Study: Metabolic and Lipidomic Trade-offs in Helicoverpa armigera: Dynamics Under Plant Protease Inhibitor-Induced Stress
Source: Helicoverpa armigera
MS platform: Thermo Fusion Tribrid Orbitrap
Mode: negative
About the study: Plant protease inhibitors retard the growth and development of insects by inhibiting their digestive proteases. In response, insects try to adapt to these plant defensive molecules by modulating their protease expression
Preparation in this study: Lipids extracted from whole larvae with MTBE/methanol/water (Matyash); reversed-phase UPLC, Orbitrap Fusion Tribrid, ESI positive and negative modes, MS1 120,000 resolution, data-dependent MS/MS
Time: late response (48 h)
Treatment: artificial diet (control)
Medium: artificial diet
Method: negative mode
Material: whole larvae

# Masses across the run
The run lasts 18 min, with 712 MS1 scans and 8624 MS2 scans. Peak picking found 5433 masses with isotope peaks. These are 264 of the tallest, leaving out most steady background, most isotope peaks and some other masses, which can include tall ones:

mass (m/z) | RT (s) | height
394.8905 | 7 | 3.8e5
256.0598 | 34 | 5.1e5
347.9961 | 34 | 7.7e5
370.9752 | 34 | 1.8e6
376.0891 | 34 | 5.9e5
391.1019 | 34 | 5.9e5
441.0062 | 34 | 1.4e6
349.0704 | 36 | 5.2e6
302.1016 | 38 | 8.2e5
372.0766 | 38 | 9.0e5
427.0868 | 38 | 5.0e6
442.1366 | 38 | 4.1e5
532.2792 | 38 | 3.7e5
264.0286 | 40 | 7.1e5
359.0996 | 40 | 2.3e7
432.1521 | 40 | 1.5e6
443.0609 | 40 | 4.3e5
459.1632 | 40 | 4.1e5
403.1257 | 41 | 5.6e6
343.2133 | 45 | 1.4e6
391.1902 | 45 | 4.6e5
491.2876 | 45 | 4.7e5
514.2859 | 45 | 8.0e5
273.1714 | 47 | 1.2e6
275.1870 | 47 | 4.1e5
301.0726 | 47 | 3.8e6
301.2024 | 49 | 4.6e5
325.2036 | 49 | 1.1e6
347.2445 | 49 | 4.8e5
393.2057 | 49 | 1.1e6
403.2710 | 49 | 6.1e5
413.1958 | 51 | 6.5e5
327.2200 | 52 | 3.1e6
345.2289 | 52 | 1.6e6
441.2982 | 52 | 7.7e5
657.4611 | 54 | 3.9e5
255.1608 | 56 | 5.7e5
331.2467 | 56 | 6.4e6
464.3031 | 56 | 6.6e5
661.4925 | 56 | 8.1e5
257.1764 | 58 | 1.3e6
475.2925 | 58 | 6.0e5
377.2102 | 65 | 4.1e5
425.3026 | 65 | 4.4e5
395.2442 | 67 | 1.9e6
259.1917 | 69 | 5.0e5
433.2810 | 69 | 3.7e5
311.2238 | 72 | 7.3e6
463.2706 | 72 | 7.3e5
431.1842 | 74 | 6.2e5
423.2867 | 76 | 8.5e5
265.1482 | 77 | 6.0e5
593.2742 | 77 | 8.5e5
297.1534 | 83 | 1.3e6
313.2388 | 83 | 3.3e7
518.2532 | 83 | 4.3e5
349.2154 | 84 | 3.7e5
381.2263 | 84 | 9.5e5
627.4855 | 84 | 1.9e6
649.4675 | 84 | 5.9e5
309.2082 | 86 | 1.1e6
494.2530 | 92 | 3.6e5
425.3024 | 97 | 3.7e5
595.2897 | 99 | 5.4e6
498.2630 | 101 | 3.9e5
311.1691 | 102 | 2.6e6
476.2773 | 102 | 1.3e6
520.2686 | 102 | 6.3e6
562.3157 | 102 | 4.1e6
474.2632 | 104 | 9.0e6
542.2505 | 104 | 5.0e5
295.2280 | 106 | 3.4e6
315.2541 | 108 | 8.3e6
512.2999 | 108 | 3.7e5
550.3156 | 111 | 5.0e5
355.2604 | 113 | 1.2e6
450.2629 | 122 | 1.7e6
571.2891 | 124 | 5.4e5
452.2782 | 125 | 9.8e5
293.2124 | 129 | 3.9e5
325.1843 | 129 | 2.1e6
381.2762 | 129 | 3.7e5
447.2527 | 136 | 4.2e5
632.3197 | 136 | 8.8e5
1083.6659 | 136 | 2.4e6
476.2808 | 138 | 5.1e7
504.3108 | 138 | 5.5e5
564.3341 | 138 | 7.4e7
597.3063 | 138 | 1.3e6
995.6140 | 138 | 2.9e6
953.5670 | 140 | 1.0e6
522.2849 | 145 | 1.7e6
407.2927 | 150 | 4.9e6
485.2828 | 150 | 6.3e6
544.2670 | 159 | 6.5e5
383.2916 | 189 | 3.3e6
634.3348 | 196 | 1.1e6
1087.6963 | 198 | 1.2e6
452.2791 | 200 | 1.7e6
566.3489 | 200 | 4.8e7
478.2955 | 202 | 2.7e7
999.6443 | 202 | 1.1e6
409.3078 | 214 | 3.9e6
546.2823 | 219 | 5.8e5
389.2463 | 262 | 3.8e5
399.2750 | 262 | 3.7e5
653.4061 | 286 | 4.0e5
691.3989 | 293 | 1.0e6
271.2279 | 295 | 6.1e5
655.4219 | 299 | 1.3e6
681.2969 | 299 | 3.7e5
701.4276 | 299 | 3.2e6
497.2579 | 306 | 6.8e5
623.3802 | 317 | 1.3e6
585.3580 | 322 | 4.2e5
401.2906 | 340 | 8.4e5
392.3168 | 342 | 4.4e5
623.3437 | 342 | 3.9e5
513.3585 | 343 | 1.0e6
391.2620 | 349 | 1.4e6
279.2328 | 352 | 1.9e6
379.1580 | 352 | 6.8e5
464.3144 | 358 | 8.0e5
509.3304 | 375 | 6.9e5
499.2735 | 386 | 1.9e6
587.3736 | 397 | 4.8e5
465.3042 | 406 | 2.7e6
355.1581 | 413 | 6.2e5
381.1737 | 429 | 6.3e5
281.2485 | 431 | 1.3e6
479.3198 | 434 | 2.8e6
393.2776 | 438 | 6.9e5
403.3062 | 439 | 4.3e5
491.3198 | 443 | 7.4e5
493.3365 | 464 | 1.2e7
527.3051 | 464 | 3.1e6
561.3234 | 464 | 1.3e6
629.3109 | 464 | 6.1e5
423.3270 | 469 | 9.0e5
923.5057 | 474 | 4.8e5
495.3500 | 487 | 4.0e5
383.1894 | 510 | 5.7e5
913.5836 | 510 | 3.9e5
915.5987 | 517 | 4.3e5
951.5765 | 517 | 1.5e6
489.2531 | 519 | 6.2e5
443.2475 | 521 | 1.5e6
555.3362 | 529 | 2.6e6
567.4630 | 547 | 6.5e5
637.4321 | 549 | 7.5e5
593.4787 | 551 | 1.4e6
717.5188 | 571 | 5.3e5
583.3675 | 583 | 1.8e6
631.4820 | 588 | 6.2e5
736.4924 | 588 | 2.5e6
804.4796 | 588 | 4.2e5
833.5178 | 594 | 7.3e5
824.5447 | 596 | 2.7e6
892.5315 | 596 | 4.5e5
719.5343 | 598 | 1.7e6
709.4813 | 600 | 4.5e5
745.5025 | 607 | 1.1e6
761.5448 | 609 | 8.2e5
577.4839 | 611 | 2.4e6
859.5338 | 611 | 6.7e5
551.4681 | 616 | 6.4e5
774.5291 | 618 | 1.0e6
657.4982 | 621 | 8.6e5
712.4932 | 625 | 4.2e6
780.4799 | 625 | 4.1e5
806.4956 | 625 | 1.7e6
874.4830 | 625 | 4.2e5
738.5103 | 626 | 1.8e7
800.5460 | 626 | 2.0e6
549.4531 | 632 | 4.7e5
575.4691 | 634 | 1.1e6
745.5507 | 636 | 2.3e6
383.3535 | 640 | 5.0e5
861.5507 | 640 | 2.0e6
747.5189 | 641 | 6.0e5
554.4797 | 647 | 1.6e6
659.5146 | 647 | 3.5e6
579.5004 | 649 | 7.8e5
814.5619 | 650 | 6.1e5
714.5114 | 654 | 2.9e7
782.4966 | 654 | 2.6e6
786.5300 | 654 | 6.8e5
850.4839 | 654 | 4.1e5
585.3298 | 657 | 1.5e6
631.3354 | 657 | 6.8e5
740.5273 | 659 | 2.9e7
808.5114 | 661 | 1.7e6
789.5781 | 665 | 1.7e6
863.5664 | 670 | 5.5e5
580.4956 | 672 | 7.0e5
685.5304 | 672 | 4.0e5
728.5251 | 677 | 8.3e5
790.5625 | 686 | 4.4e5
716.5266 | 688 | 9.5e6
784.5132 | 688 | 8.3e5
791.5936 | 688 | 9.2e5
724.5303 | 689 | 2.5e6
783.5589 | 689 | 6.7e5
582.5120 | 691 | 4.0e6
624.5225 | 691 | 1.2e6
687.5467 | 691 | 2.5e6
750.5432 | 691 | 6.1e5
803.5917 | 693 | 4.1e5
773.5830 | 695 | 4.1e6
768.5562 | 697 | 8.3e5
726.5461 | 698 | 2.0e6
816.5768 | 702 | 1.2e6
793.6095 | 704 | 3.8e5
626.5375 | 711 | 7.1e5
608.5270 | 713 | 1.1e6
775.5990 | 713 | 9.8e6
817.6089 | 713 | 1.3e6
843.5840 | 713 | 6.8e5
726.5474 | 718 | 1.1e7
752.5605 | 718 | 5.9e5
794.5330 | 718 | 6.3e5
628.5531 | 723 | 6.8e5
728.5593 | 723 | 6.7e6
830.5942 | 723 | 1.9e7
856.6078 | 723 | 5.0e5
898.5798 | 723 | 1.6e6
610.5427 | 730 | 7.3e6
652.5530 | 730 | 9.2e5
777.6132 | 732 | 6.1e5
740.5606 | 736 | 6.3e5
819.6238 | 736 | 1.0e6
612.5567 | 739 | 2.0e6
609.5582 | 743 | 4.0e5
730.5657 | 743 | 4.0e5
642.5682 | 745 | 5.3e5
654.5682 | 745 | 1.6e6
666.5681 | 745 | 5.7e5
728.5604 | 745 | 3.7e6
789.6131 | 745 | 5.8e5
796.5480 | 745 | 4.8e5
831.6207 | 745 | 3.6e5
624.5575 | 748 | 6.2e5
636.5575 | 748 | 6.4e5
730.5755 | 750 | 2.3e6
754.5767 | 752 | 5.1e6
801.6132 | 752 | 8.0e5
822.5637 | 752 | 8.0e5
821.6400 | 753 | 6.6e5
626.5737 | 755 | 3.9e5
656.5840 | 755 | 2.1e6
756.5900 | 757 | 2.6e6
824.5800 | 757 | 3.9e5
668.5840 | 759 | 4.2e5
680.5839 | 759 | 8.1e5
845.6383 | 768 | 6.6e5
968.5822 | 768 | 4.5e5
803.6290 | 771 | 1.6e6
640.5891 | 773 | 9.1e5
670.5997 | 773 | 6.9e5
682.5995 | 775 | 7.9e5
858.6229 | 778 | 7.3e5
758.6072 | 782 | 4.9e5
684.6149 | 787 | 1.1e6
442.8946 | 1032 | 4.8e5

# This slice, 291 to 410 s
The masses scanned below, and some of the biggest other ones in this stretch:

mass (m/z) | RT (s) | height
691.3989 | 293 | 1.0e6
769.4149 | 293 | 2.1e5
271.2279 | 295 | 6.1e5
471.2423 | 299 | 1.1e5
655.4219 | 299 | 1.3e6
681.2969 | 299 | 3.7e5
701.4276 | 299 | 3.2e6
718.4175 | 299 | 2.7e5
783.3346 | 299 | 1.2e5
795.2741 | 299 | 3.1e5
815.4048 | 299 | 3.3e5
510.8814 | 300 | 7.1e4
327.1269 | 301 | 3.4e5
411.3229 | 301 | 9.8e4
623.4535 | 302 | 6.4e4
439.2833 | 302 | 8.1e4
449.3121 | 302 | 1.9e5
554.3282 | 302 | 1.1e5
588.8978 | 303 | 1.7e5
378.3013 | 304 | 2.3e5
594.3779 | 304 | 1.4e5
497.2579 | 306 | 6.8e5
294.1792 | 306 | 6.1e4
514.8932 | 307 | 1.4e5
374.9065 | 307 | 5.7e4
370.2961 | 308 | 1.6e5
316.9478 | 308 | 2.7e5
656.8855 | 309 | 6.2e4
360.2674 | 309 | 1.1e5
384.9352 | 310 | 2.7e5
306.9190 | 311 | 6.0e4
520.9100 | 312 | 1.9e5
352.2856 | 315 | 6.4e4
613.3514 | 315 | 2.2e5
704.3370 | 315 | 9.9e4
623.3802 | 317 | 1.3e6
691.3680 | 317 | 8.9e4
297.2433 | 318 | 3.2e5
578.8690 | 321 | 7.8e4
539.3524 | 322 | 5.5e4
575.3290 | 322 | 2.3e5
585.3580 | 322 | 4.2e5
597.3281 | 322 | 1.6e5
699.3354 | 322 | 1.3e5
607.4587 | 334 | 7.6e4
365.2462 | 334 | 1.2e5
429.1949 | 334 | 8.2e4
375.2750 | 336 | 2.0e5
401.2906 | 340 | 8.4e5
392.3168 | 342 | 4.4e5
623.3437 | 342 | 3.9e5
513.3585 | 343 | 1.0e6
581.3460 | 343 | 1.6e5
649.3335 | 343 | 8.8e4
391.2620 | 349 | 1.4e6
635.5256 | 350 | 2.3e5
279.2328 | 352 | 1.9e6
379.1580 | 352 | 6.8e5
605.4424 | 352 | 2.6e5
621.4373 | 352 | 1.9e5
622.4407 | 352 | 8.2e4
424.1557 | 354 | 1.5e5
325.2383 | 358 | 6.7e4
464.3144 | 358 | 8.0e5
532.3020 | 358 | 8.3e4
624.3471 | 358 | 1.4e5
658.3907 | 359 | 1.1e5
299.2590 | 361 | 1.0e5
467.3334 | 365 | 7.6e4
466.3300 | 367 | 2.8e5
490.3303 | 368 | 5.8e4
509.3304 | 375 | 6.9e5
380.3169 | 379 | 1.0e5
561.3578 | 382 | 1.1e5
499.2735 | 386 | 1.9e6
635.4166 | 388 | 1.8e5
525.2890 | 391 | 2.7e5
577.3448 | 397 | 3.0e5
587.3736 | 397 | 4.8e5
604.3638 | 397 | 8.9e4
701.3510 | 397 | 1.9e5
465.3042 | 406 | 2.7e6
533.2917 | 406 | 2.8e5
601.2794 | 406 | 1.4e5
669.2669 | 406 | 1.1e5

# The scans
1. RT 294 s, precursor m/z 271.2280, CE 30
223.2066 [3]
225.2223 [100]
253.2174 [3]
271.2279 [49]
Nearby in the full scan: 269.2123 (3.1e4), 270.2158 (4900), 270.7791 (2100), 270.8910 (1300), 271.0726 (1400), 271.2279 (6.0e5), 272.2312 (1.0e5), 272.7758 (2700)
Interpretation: The ion is C16H31O3-. Class: Fatty Acyls.
Peak assignments:
  271.2279 C16H31O3- (precursor)
  225.2223 C15H29O-

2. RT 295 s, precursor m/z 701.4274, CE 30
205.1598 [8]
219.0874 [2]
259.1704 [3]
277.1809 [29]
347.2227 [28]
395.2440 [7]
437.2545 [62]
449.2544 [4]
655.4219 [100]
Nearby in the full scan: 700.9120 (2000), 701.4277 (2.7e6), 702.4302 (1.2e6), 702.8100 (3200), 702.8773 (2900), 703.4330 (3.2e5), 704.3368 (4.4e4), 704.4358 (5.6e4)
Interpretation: The ion is C40H61O10-.
Peak assignments:
  655.4219 C39H59O8-
  437.2545 C24H37O7-
  395.2440 C22H35O6-
  347.2227 C21H31O4-
  277.1809 C17H25O3-
  205.1598 C14H21O-

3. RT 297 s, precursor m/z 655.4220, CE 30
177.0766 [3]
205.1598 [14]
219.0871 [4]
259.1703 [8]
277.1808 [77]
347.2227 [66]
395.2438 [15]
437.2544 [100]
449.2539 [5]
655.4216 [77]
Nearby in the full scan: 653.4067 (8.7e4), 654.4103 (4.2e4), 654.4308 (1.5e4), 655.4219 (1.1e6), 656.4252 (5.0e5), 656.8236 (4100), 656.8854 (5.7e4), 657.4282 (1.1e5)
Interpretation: Elutes with scan 2, and together they fit one molecule, C39H60O8, as [M+HCOO]- there and [M-H]- here. The ion is then C39H59O8-.
Peak assignments:
  655.4216 C39H59O8- (precursor)
  449.2539 C25H37O7-
  437.2544 C24H37O7-
  395.2438 C22H35O6-
  347.2227 C21H31O4-
  277.1808 C17H25O3-
  259.1703 C17H23O2-
  219.0871 C9H15O6-
  205.1598 C14H21O-
Candidates for C39H60O8 [M-H]-, with the chance of each:
  CC(C)(C)c1cc(CCC(=O)OCC(CO)(CO)COC(=O)CCc2cc(C(C)(C)C)c(O)c(C(C)(C)C)c2)cc(C(C)(C)C)c1O (55%)
  something else (45%)

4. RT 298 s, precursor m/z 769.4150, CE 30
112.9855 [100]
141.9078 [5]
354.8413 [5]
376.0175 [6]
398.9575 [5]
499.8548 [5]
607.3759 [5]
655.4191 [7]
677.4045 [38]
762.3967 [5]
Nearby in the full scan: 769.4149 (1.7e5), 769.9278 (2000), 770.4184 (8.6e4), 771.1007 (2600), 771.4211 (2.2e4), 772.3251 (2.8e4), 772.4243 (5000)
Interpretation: The ion is C41H60F3O10-. Class: Benzene and substituted derivatives. This ion alone may not settle the call.
Peak assignments:
  607.3759 C39H50F3O2-
  112.9855 C2F3O2-

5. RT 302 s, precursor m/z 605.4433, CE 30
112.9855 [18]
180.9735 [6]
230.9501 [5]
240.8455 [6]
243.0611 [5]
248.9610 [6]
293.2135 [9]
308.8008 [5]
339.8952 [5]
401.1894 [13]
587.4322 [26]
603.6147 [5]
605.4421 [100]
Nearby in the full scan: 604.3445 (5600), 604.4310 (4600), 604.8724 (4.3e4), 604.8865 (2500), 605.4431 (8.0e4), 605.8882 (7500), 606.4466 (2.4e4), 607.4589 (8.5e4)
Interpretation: Best ion formula, uncertain: C36H61O7-.

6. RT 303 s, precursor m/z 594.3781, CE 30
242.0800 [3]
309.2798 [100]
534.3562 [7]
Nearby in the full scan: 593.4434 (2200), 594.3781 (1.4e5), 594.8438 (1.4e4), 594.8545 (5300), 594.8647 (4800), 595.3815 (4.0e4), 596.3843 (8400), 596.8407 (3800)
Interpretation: Level 3: LPC 20:1 | C28H56NO7P | [M+HCOO]-.
Peak assignments:
  534.3562 C27H53NO7P-
  309.2798 C20H37O2-

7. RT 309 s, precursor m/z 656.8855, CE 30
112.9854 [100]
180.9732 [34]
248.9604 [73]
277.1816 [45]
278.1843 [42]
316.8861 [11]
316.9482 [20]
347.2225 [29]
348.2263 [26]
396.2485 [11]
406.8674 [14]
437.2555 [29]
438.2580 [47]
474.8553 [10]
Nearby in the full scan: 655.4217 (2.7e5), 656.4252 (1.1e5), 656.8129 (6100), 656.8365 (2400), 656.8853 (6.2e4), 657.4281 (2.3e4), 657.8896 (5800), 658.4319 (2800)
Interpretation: Probably not a sample metabolite as such: salt cluster ion, C10H10O20Na9-. The spectrum may be mixed.

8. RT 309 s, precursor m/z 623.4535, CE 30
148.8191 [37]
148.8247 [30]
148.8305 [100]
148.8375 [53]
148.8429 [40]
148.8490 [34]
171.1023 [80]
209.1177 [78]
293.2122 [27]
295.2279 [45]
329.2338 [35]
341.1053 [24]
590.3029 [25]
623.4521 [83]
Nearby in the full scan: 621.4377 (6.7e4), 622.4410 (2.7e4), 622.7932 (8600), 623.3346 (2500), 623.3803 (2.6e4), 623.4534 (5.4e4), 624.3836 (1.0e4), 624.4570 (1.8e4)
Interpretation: Best ion formula, uncertain: C36H63O8-. A better scan would help confirm this.

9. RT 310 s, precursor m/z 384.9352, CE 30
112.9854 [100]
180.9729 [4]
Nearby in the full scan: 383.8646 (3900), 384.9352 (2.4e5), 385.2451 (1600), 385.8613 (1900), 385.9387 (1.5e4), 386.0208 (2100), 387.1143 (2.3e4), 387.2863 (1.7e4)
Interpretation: Probably not a sample metabolite as such: salt cluster ion, C6O6F9Na2-.

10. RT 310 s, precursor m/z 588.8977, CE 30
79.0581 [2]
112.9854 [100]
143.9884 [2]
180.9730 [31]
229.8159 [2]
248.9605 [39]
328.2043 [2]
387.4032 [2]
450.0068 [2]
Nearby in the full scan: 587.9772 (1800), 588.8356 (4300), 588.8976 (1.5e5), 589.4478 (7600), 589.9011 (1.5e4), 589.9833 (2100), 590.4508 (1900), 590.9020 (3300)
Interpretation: Likely inorganic or metal-containing ion.

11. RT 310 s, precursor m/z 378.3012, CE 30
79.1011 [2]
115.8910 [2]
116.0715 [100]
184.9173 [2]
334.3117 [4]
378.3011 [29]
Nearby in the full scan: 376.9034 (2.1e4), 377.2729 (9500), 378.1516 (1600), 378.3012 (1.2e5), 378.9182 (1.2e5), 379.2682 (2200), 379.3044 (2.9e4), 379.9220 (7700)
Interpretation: Tentatively the lipid FA 18:2 amide of valine (C23H41NO3, [M-H]-).
Peak assignments:
  378.3011 C23H40NO3- (precursor)
  116.0715 C5H10NO2-

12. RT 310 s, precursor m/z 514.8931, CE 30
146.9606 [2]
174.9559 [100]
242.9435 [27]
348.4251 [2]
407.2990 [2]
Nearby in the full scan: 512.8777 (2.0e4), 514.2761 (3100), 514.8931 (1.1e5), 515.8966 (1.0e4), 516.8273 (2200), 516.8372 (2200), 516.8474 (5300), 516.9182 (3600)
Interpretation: Likely inorganic or metal-containing ion. A better scan would help confirm this.

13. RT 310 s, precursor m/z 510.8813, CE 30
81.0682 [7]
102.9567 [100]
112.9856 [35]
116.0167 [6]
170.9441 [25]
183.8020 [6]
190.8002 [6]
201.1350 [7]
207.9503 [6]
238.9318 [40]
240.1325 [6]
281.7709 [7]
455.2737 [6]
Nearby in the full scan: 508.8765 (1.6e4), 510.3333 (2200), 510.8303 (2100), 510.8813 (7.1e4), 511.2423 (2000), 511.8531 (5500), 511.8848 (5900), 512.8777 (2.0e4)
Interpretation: Likely inorganic or metal-containing ion.

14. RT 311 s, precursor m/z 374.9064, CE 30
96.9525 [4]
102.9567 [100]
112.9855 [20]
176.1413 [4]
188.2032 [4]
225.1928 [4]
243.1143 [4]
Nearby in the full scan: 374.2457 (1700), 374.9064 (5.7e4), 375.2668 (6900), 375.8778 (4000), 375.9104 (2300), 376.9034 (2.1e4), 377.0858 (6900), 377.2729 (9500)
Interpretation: Likely inorganic or metal-containing ion.

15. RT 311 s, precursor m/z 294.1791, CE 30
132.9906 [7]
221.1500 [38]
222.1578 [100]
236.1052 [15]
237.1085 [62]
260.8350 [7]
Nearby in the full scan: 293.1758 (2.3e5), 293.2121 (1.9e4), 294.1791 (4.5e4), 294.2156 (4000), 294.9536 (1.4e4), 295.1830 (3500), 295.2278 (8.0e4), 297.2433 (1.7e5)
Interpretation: The ion is C17H25O4-. The selected precursor is its M+1 isotope peak.

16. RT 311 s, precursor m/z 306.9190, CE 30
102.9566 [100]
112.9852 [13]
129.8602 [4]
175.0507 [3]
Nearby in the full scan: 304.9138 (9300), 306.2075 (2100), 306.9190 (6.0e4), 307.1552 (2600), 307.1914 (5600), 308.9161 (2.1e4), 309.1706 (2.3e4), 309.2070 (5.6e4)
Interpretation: Likely inorganic or metal-containing ion.

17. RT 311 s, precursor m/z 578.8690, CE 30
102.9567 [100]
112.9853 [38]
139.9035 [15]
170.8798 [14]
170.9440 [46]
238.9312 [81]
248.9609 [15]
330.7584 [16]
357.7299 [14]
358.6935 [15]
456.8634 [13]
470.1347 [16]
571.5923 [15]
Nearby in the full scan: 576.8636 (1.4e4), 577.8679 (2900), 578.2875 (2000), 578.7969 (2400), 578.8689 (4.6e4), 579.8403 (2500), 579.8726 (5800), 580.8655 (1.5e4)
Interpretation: Likely inorganic or metal-containing ion.

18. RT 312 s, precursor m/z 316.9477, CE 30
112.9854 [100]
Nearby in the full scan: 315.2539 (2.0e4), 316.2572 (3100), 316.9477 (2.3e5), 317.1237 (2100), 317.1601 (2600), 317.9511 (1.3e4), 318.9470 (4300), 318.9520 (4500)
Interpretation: Likely inorganic or metal-containing ion. A better scan would help confirm this.

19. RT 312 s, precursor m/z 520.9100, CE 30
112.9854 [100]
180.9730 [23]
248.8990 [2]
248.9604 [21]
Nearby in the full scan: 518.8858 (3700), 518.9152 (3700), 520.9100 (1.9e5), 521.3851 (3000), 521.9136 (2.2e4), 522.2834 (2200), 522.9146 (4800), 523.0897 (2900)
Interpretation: Likely inorganic or metal-containing ion.

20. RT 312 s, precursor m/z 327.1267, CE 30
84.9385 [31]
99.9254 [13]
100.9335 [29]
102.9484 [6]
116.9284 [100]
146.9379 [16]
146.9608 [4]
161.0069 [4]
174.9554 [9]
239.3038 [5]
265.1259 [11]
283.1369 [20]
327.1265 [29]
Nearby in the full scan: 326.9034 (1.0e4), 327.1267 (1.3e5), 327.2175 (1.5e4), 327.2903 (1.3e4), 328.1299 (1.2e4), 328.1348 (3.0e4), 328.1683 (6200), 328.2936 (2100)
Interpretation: Probably not a sample metabolite as such: iron adduct ion, FeC15H27O4-.

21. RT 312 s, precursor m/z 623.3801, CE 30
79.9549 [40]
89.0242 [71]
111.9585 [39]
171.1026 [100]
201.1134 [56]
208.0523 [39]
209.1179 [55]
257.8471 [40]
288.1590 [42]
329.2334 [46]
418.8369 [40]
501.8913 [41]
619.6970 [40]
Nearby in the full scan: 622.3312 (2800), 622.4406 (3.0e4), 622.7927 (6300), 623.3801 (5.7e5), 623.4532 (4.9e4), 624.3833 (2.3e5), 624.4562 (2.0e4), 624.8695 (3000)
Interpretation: Best ion formula, uncertain: C34H55O10-. A better scan would help confirm this.
Peak assignments:
  329.2334 C18H33O5-
  209.1179 C12H17O3-
  208.0523 C14H8O2-•
  201.1134 C10H17O4-
  171.1026 C9H15O3-
  89.0242 C3H5O3-

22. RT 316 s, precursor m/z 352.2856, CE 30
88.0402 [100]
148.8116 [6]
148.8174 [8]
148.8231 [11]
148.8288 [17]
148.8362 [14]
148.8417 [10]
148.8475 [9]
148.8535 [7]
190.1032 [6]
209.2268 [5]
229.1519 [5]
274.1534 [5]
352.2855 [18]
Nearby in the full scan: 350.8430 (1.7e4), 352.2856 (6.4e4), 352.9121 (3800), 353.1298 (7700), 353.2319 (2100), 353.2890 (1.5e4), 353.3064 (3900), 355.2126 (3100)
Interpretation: Ion C21H38NO3-, likely [M-H]- of C21H39NO3; structure open.
Peak assignments:
  352.2855 C21H38NO3- (precursor)
  209.2268 C15H29-
  88.0402 C3H6NO2-

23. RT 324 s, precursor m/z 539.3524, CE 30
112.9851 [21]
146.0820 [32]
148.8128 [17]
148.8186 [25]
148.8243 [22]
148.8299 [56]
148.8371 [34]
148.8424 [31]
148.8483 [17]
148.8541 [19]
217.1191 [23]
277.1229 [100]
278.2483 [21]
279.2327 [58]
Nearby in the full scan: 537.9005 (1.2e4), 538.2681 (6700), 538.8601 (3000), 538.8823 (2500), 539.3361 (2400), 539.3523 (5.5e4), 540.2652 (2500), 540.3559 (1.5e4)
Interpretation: The ion is C29H51N2O5S-. A better scan would help confirm this. Some main peaks are unassigned, so the spectrum may be mixed.

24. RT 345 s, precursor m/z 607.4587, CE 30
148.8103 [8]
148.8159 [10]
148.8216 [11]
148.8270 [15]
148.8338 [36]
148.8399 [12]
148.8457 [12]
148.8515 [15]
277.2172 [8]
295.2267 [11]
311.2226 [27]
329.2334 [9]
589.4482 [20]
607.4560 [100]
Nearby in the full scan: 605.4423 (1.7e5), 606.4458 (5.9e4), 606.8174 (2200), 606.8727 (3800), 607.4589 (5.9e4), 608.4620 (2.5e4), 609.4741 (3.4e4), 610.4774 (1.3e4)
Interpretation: Best ion formula, uncertain: C36H63O7-. A better scan would help confirm this.

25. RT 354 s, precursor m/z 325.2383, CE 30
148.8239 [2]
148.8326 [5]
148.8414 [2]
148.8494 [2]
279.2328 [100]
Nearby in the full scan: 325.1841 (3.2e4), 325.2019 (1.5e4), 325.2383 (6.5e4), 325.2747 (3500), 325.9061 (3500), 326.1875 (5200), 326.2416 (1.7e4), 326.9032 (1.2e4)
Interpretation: The ion is C19H33O4-. Class: Fatty Acyls.
Peak assignments:
  279.2328 C18H31O2-

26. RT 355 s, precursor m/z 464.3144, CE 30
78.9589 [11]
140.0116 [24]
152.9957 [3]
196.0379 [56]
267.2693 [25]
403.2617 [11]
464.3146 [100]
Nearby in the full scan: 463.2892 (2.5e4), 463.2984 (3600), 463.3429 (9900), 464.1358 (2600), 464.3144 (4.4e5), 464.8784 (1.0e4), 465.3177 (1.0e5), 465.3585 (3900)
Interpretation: The ion is C23H47NO6P-. Class: Glycerophospholipids.
Peak assignments:
  464.3146 C23H47NO6P- (precursor)
  403.2617 C21H40O5P-
  267.2693 C18H35O-
  196.0379 C5H11NO5P-
  152.9957 C3H6O5P-
  140.0116 C2H7NO4P-
  78.9589 O3P-

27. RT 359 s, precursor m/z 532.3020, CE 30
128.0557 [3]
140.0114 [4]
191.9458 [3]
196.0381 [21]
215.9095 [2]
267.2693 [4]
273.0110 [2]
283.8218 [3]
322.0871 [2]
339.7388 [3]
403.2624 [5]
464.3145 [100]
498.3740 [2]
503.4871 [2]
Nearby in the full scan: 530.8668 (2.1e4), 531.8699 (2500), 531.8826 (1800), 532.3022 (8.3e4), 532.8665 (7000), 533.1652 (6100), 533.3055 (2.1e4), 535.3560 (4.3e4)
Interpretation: Tentatively the lipid LPE O-18:1 (C23H48NO6P, [M-H+HCOONa]-). This ion alone may not settle the call.
Peak assignments:
  403.2624 C21H40O5P-
  267.2693 C18H35O-

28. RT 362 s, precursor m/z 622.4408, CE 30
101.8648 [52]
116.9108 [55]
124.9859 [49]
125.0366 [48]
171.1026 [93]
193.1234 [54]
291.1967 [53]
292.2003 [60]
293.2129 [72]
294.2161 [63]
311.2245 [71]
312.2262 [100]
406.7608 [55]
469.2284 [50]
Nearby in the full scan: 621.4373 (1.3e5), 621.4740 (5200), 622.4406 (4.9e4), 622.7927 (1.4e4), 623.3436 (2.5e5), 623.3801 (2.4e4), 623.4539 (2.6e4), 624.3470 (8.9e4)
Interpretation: Best ion formula, uncertain: C36H61O8-. The selected precursor is its M+1 isotope peak.

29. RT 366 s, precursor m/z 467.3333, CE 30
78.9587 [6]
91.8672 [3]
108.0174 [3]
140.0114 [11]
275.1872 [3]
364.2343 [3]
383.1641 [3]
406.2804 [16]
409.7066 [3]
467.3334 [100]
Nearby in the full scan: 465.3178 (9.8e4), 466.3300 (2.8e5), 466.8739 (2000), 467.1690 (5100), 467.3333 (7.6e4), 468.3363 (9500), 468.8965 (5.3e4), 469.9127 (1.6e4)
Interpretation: Best ion formula, uncertain: C23H49NO6P-. The selected precursor is its M+1 isotope peak.

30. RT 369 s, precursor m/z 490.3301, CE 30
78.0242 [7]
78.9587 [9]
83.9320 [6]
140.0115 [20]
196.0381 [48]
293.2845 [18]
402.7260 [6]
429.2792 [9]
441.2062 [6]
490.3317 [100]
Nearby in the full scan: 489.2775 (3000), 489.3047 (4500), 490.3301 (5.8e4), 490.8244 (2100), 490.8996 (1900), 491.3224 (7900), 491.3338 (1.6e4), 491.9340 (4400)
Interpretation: The ion is C25H49NO6P-. Class: Glycerophospholipids.
Peak assignments:
  490.3317 C25H49NO6P- (precursor)
  429.2792 C23H42O5P-
  293.2845 C20H37O-
  196.0381 C5H11NO5P-
  140.0115 C2H7NO4P-
  78.9587 O3P-

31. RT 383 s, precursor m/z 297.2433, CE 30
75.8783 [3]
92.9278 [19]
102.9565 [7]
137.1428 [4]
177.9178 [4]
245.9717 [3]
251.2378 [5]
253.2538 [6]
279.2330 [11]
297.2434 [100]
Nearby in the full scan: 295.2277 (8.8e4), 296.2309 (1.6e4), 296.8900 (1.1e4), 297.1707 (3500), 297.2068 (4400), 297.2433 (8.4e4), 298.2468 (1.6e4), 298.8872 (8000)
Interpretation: Best ion formula, uncertain: C18H33O3-.

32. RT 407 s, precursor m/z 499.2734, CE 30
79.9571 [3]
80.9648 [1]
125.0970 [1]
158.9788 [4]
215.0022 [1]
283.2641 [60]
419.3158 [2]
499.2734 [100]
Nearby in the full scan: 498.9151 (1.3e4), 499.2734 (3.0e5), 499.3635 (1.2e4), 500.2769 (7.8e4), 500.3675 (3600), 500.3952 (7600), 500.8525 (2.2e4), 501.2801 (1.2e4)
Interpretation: Best ion formula, uncertain: C26H43O7S-.
Peak assignments:
  499.2734 C26H43O7S- (precursor)
  283.2641 C18H35O2-

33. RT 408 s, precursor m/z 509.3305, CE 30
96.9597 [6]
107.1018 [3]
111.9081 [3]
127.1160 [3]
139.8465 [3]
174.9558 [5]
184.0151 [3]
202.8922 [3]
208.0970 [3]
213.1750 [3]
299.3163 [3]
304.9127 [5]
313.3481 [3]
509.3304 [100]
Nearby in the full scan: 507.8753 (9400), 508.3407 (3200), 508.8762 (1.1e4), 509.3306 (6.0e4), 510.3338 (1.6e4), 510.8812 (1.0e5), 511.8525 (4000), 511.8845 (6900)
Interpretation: Best ion formula, uncertain: C29H49O5S-. This ion alone may not settle the call.

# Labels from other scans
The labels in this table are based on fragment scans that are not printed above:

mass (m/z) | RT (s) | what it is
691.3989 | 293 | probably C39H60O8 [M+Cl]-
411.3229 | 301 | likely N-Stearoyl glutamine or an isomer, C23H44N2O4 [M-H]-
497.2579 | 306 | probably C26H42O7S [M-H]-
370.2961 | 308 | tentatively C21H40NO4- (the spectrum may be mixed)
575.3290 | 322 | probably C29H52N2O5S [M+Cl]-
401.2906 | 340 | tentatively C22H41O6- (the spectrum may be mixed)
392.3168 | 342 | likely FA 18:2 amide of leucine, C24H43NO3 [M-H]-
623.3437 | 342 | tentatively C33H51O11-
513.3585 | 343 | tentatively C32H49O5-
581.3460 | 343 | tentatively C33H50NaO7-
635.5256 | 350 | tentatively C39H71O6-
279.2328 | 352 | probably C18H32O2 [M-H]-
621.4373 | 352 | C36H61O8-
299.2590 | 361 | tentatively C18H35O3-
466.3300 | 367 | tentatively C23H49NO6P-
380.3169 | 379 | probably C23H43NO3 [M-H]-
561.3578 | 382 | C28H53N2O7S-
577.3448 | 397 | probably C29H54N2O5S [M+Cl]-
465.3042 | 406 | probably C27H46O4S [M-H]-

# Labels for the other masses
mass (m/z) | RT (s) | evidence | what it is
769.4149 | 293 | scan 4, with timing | probably [M+CF3COO]- of the molecule that gives 691.3989 (C39H60O8)
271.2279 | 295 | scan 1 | C16H31O3-
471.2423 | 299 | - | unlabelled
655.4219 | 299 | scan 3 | probably C39H60O8 [M-H]-
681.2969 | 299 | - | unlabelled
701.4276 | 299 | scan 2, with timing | probably [M+HCOO]- of the molecule that gives 655.4219 (C39H60O8)
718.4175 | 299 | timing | probably [M+NO3]- of the molecule that gives 655.4219 (C39H60O8)
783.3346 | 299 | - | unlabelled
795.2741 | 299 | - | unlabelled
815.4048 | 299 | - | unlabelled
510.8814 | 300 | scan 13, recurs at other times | probably an inorganic or metal-containing ion (perhaps background, or a peak's tail)
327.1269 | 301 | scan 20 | probably an iron adduct ion
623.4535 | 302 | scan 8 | tentatively C36H63O8-
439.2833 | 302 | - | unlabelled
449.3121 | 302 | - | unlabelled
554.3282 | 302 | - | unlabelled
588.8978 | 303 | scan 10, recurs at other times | probably an inorganic or metal-containing ion (perhaps background, or a peak's tail)
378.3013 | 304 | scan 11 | tentatively FA 18:2 amide of valine, C23H41NO3 [M-H]-
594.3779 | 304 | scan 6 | LPC 20:1, C28H56NO7P [M+HCOO]-
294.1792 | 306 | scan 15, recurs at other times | perhaps an isotope peak of C17H25O4- (perhaps background, or a peak's tail)
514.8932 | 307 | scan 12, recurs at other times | probably an inorganic or metal-containing ion (perhaps background, or a peak's tail)
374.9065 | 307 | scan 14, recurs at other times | probably an inorganic or metal-containing ion (perhaps background, or a peak's tail)
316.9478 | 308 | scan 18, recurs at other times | probably an inorganic or metal-containing ion (perhaps background, or a peak's tail)
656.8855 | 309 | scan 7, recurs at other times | probably a salt cluster ion (perhaps background, or a peak's tail)
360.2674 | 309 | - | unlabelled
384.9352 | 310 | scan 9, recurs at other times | probably a salt cluster ion (perhaps background, or a peak's tail)
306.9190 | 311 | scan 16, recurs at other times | probably an inorganic or metal-containing ion (perhaps background, or a peak's tail)
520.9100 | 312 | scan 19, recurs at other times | probably an inorganic or metal-containing ion (perhaps background, or a peak's tail)
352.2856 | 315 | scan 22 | probably C21H39NO3 [M-H]-
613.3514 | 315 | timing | probably [M+Cl]- of the molecule that gives 623.3802 (tentatively C33H54O8)
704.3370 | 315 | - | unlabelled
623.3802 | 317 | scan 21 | tentatively C34H55O10-, which with 613.3514 and 691.3680 fits [M+HCOO]- of C33H54O8
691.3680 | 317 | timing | probably [M+HCOO+HCOONa]- of the molecule that gives 623.3802 (tentatively C33H54O8)
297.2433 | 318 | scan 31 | tentatively C18H33O3-
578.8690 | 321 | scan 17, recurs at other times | probably an inorganic or metal-containing ion (perhaps background, or a peak's tail)
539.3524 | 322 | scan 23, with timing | probably [M-H]- of the molecule that gives 575.3290 (C29H52N2O5S)
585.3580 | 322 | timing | probably [M+HCOO]- of the molecule that gives 575.3290 (C29H52N2O5S)
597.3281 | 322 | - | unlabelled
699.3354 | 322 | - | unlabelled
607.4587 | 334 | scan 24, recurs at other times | tentatively C36H63O7- (perhaps background, or a peak's tail)
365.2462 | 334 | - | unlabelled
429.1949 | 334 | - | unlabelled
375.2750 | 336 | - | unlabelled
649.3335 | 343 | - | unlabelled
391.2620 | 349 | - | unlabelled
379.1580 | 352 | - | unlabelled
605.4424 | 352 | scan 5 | tentatively C36H61O7-
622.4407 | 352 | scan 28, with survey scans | probably an isotope peak of 621.4373
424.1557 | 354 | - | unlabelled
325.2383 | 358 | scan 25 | C19H33O4-
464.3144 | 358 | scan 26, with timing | probably [M-H]- of the molecule that gives 532.3020 (tentatively LPE O-18:1)
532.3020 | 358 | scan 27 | tentatively LPE O-18:1, C23H48NO6P [M-H+HCOONa]-
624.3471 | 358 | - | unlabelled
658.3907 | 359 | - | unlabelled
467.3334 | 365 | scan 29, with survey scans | probably an isotope peak of 466.3300
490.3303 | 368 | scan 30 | C25H49NO6P-
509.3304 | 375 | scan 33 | tentatively C29H49O5S-
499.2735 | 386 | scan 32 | tentatively C26H43O7S-
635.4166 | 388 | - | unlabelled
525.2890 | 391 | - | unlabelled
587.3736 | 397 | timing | probably [M+HCOO]- of the molecule that gives 577.3448 (C29H54N2O5S)
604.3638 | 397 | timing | probably [M+NO3]- of the molecule that gives 577.3448 (C29H54N2O5S)
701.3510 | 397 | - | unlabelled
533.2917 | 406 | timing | probably [M-H+HCOONa]- of the molecule that gives 465.3042 (C27H46O4S)
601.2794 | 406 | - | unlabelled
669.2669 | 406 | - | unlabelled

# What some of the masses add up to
- At 293 s, 2 masses probably come from one molecule, C39H60O8: 691.3989 [M+Cl]- and 769.4149 [M+CF3COO]-.
- At 299 s, 3 masses probably come from one molecule, C39H60O8: 655.4219 [M-H]-, 701.4276 [M+HCOO]- and 718.4175 [M+NO3]-.
- At 317 s, 3 masses probably come from one molecule, C33H54O8: 623.3802 [M+HCOO]-, 613.3514 [M+Cl]- and 691.3680 [M+HCOO+HCOONa]-.
- At 322 s, 3 masses probably come from one molecule, C29H52N2O5S: 575.3290 [M+Cl]-, 539.3524 [M-H]- and 585.3580 [M+HCOO]-.
- At 358 s, 2 masses probably come from one molecule, tentatively LPE O-18:1 (C23H48NO6P): 532.3020 [M-H+HCOONa]- and 464.3144 [M-H]-.
- At 397 s, 3 masses probably come from one molecule, C29H54N2O5S: 577.3448 [M+Cl]-, 587.3736 [M+HCOO]- and 604.3638 [M+NO3]-.
- At 406 s, 2 masses probably come from one molecule, C27H46O4S: 465.3042 [M-H]- and 533.2917 [M-H+HCOONa]-.